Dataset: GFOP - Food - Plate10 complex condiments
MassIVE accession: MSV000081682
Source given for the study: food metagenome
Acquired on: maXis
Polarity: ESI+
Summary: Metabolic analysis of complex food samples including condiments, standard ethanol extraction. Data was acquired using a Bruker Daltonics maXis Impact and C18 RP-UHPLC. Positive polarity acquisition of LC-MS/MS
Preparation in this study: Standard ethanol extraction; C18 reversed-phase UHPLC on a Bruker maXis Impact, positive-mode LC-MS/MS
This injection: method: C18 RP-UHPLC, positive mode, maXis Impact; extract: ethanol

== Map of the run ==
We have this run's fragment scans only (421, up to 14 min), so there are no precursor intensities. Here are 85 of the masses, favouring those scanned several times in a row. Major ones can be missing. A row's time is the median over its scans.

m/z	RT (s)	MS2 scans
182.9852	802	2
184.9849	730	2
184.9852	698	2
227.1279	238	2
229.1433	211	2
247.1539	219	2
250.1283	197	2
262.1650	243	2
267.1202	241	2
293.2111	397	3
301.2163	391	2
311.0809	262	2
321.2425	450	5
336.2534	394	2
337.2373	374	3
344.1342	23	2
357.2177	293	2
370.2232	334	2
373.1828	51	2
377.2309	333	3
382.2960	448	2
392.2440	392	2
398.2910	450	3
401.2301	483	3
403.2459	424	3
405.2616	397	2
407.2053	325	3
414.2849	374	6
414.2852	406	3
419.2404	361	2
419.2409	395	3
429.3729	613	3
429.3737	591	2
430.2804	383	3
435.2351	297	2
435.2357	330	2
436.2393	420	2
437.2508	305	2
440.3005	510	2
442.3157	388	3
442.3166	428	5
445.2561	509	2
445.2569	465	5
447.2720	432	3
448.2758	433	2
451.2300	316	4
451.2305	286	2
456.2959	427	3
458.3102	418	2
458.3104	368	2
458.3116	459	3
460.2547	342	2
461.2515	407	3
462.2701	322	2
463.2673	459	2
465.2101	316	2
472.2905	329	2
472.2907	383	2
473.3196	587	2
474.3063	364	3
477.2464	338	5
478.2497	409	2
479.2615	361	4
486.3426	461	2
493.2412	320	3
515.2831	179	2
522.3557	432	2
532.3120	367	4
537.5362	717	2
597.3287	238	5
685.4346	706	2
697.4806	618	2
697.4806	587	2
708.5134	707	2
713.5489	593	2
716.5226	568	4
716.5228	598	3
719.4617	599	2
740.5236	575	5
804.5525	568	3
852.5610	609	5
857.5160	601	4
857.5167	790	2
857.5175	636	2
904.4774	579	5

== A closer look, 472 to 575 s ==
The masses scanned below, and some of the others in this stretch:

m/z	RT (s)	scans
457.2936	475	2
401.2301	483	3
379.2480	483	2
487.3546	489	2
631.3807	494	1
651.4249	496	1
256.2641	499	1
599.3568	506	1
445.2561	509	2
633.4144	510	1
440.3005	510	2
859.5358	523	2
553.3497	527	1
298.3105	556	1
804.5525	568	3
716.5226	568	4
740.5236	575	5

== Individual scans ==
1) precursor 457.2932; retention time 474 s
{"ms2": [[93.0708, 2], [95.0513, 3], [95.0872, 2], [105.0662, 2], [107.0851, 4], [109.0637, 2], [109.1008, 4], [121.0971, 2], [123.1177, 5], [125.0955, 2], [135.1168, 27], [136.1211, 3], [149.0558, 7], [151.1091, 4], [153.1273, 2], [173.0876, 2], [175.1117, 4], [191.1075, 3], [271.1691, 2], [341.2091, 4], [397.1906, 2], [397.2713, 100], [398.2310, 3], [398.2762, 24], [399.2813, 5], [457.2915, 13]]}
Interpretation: Tentative composition C26H42NaO5+.
Assigned peaks: 457.2915 C26H42NaO5+ (precursor); 397.2713 C24H38NaO3+ (C2H4O2 lost); 341.2091 C20H30NaO3+; 175.1117 C12H15O+; 109.1008 C8H13+

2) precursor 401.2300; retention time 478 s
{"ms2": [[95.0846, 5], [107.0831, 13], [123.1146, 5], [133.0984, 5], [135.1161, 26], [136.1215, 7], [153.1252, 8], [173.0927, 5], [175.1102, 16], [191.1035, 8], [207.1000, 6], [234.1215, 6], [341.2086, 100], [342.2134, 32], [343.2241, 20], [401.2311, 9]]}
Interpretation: C22H34NaO5+; most likely C22H34O5 as [M+Na]+. No structure assigned.
Assigned peaks: 401.2311 C22H34NaO5+ (precursor); 343.2241 C20H32NaO3+ (C2H2O2 lost); 341.2086 C20H30NaO3+ (C2H4O2 lost); 207.1000 C10H16NaO3+; 191.1035 C10H16NaO2+; 175.1102 C10H16NaO+; 173.0927 C10H14NaO+; 95.0846 C7H11+

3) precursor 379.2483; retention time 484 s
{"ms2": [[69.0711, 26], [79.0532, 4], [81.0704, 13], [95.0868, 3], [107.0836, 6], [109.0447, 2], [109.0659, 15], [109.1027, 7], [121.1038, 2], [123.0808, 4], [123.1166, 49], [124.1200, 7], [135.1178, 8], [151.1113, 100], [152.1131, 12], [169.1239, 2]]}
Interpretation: Comes out with scan 2, and the two masses fit one molecule, C22H34O5, as [M+Na]+ there and [M+H]+ here. So this ion is probably C22H35O5+.
Assigned peaks: 123.0808 C8H11O+; 81.0704 C6H9+; 79.0532 C6H7+

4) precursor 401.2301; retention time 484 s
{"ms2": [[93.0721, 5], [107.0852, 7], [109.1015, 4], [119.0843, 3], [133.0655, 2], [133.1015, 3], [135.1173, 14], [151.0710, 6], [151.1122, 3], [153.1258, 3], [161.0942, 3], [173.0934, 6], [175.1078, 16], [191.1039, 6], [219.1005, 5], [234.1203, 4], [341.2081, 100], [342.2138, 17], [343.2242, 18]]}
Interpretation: C22H34NaO5+; most likely C22H34O5 as [M+Na]+. No structure assigned.
Assigned peaks: 343.2242 C20H32NaO3+ (C2H2O2 lost); 341.2081 C20H30NaO3+ (C2H4O2 lost); 219.1005 C13H15O3+; 191.1039 C10H16NaO2+; 173.0934 C10H14NaO+; 107.0852 C8H11+

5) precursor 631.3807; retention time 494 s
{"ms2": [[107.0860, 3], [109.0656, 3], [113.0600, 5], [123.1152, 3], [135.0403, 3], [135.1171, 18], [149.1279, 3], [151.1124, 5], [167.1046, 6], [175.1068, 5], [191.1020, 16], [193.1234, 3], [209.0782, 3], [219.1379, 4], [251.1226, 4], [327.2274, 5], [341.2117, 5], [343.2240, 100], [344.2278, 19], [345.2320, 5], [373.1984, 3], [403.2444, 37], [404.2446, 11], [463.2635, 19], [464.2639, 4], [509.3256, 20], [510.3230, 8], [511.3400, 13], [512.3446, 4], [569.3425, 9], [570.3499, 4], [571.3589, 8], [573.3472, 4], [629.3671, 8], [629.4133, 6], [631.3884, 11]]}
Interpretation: Small ions: 113.0600 C6H9O2+.

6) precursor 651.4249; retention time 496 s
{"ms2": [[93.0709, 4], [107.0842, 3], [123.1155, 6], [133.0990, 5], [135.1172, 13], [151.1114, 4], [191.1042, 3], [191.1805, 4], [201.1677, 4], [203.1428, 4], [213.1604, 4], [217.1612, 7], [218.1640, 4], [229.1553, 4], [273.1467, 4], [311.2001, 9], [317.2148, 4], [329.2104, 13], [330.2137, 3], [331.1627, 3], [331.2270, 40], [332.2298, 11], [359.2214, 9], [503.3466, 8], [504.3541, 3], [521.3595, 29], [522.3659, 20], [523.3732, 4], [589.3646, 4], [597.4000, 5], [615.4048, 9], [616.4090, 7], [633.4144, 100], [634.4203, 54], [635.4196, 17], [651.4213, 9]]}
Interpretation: Neutral losses: H2O to 633.4144.

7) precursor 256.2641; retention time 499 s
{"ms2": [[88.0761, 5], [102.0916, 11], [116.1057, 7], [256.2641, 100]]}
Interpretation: C16H34NO+; most likely C16H33NO as [M+H]+. No structure assigned.
Candidates for C16H33NO [M+H]+, with the chance of each: N-tetradecylacetamide, CCCCCCCCCCCCCCNC(C)=O, p=0.28; N-methylpentadecanamide, CCCCCCCCCCCCCCC(=O)NC, p=0.09; Palmitamide, CCCCCCCCCCCCCCCC(N)=O, p=0.08; N-ethyltetradecanamide, CCCCCCCCCCCCCC(=O)NCC, p=0.04; other, p=0.51
Assigned peaks: 256.2641 C16H34NO+ (precursor); 102.0916 C5H12NO+; 88.0761 C4H10NO+

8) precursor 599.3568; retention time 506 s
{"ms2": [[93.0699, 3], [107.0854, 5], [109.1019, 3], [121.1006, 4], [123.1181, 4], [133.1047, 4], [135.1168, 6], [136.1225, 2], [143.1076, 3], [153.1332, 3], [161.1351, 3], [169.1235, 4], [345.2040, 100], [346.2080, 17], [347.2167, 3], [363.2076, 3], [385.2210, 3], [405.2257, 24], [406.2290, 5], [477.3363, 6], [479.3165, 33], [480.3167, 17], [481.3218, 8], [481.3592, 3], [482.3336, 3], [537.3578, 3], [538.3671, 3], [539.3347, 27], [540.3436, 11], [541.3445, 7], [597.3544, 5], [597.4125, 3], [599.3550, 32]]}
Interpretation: C33H52NaO8+; most likely C33H52O8 as [M+Na]+. No structure assigned.
Assigned peaks: 599.3550 C33H52NaO8+ (precursor); 539.3347 C31H48NaO6+ (C2H4O2 lost); 479.3165 C31H43O4+; 107.0854 C8H11+

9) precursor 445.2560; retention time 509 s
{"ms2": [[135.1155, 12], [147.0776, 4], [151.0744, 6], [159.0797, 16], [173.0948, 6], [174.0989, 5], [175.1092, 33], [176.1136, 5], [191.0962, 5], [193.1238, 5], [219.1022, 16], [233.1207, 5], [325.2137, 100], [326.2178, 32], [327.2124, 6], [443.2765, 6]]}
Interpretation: C24H38NaO6+; most likely C24H38O6 as [M+Na]+. No structure assigned. Class: Prenol lipids.
Assigned peaks: 327.2124 C16H32NaO5+; 325.2137 C20H30NaO2+; 219.1022 C13H15O3+; 175.1092 C10H16NaO+; 159.0797 C11H11O+; 151.0744 C9H11O2+; 147.0776 C8H12NaO+

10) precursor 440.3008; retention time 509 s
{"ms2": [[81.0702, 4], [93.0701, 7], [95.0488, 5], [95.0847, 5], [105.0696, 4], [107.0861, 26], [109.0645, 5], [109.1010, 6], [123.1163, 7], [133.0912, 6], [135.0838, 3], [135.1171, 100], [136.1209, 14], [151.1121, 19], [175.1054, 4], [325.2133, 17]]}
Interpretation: Elutes with scan 9, and the two masses fit one molecule, C24H38O6, as [M+Na]+ there and [M+NH4]+ here. So this ion is probably C24H42NO6+.
Assigned peaks: 109.1010 C8H13+; 109.0645 C7H9O+; 107.0861 C8H11+; 95.0847 C7H11+; 95.0488 C6H7O+; 93.0701 C7H9+

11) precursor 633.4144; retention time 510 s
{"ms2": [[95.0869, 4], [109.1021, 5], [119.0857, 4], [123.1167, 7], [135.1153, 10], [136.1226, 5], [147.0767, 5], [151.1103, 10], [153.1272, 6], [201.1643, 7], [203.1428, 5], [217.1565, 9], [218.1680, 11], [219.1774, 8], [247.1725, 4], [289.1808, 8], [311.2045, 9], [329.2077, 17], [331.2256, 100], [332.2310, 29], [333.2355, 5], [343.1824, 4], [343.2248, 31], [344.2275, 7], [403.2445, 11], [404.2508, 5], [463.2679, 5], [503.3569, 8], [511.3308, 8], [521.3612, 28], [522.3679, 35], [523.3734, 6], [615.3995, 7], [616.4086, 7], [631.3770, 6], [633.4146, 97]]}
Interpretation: Small ions: 109.1021 C8H13+.

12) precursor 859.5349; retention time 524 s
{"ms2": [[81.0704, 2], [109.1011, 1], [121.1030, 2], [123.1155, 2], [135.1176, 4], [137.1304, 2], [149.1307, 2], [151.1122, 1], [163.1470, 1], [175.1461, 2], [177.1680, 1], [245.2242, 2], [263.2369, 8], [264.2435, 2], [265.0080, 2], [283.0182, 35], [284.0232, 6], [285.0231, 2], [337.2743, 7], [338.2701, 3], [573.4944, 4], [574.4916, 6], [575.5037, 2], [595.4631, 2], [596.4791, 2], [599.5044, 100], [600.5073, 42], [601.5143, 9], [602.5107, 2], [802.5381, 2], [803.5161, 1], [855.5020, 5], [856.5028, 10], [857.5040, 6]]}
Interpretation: Tentatively the lipid PI 36:4 (C45H79O13P, [M+H]+).
Assigned peaks: 599.5044 C39H67O4+; 337.2743 C21H37O3+; 263.2369 C18H31O+

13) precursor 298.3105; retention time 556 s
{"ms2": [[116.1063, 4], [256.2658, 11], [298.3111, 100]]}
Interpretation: Composition C19H40NO+; not identified further. A better scan would help confirm this.

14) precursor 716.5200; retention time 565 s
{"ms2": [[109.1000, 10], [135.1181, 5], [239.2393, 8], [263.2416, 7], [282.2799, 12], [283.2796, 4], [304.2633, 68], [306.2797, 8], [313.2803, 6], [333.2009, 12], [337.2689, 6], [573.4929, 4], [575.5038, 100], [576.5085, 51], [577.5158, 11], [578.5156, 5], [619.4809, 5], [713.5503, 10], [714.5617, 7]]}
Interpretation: [M+H]+ of PE 34:2, C39H74NO8P (rule-based lipid annotation).
Assigned peaks: 577.5158 C37H69O4+; 576.5085 C33H71NO4P+; 575.5038 C37H67O4+; 306.2797 C20H36NO+; 304.2633 C20H34NO+; 282.2799 C18H36NO+

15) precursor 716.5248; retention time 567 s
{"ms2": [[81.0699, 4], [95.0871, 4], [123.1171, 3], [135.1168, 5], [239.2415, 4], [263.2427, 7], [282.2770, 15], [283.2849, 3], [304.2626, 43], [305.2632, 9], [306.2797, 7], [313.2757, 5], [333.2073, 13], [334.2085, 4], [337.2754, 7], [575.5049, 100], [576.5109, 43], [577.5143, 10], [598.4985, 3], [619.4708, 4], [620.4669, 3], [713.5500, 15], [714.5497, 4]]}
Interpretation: PE 34:2, C39H74NO8P, [M+H]+; phosphatidylethanolamine by its class-specific fragments.
Assigned peaks: 619.4708 C34H68O7P+ (C5H7NO lost); 575.5049 C37H67O4+; 333.2073 C20H29O4+; 306.2797 C20H36NO+; 304.2626 C20H34NO+

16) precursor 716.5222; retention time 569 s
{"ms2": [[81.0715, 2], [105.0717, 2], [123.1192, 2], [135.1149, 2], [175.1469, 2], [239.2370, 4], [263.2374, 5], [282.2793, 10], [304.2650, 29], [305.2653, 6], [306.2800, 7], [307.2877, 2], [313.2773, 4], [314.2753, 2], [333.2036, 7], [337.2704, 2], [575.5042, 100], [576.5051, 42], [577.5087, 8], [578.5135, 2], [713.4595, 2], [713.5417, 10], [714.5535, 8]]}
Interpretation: PE 34:2, C39H74NO8P, [M+H]+; phosphatidylethanolamine by its class-specific fragments.
Assigned peaks: 575.5042 C37H67O4+; 333.2036 C20H29O4+; 306.2800 C20H36NO+; 304.2650 C20H34NO+; 282.2793 C18H36NO+; 263.2374 C18H31O+; 239.2370 C16H31O+

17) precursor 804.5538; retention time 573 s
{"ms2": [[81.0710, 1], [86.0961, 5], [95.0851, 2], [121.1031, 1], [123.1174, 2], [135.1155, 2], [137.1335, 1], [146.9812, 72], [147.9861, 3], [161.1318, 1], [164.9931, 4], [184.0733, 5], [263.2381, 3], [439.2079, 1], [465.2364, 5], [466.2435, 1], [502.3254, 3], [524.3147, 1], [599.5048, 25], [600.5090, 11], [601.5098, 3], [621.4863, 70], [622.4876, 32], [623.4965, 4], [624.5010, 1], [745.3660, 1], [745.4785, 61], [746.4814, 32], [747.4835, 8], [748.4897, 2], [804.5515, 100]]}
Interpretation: Tentatively the lipid PC 36:4 (C44H80NO8P, [M+Na]+).
Assigned peaks: 804.5515 C44H80NNaO8P+ (precursor); 746.4814 C41H72NaO8P+•; 745.4785 C41H71NaO8P+ (C3H9N lost); 599.5048 C39H67O4+; 465.2364 C23H39NaO6P+; 164.9931 C2H7NaO5P+; 146.9812 C2H5NaO4P+; 86.0961 C5H12N+

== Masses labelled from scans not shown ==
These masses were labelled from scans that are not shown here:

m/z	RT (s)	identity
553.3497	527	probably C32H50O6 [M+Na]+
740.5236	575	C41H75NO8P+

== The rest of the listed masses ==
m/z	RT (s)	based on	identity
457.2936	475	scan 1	tentatively C26H42NaO5+
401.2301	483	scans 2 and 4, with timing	probably [M+Na]+ of the molecule that gives 379.2480 (C22H34O5)
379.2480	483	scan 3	probably C22H34O5 [M+H]+
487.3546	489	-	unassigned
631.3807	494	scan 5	unassigned
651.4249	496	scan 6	unassigned
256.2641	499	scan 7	probably C16H33NO [M+H]+
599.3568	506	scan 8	probably C33H52O8 [M+Na]+
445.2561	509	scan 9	probably C24H38O6 [M+Na]+
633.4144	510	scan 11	unassigned
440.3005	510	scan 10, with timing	probably [M+NH4]+ of the molecule that gives 445.2561 (C24H38O6)
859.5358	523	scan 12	tentatively PI 36:4, C45H79O13P [M+H]+
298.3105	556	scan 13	probably C19H40NO+
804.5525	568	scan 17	tentatively PC 36:4, C44H80NO8P [M+Na]+
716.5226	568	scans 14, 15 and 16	PE 34:2, C39H74NO8P [M+H]+

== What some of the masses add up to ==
- At 483 s, 2 masses probably come from one molecule, C22H34O5: 379.2480 [M+H]+ and 401.2301 [M+Na]+.
- At 509 s, 2 masses probably come from one molecule, C24H38O6: 445.2561 [M+Na]+ and 440.3005 [M+NH4]+.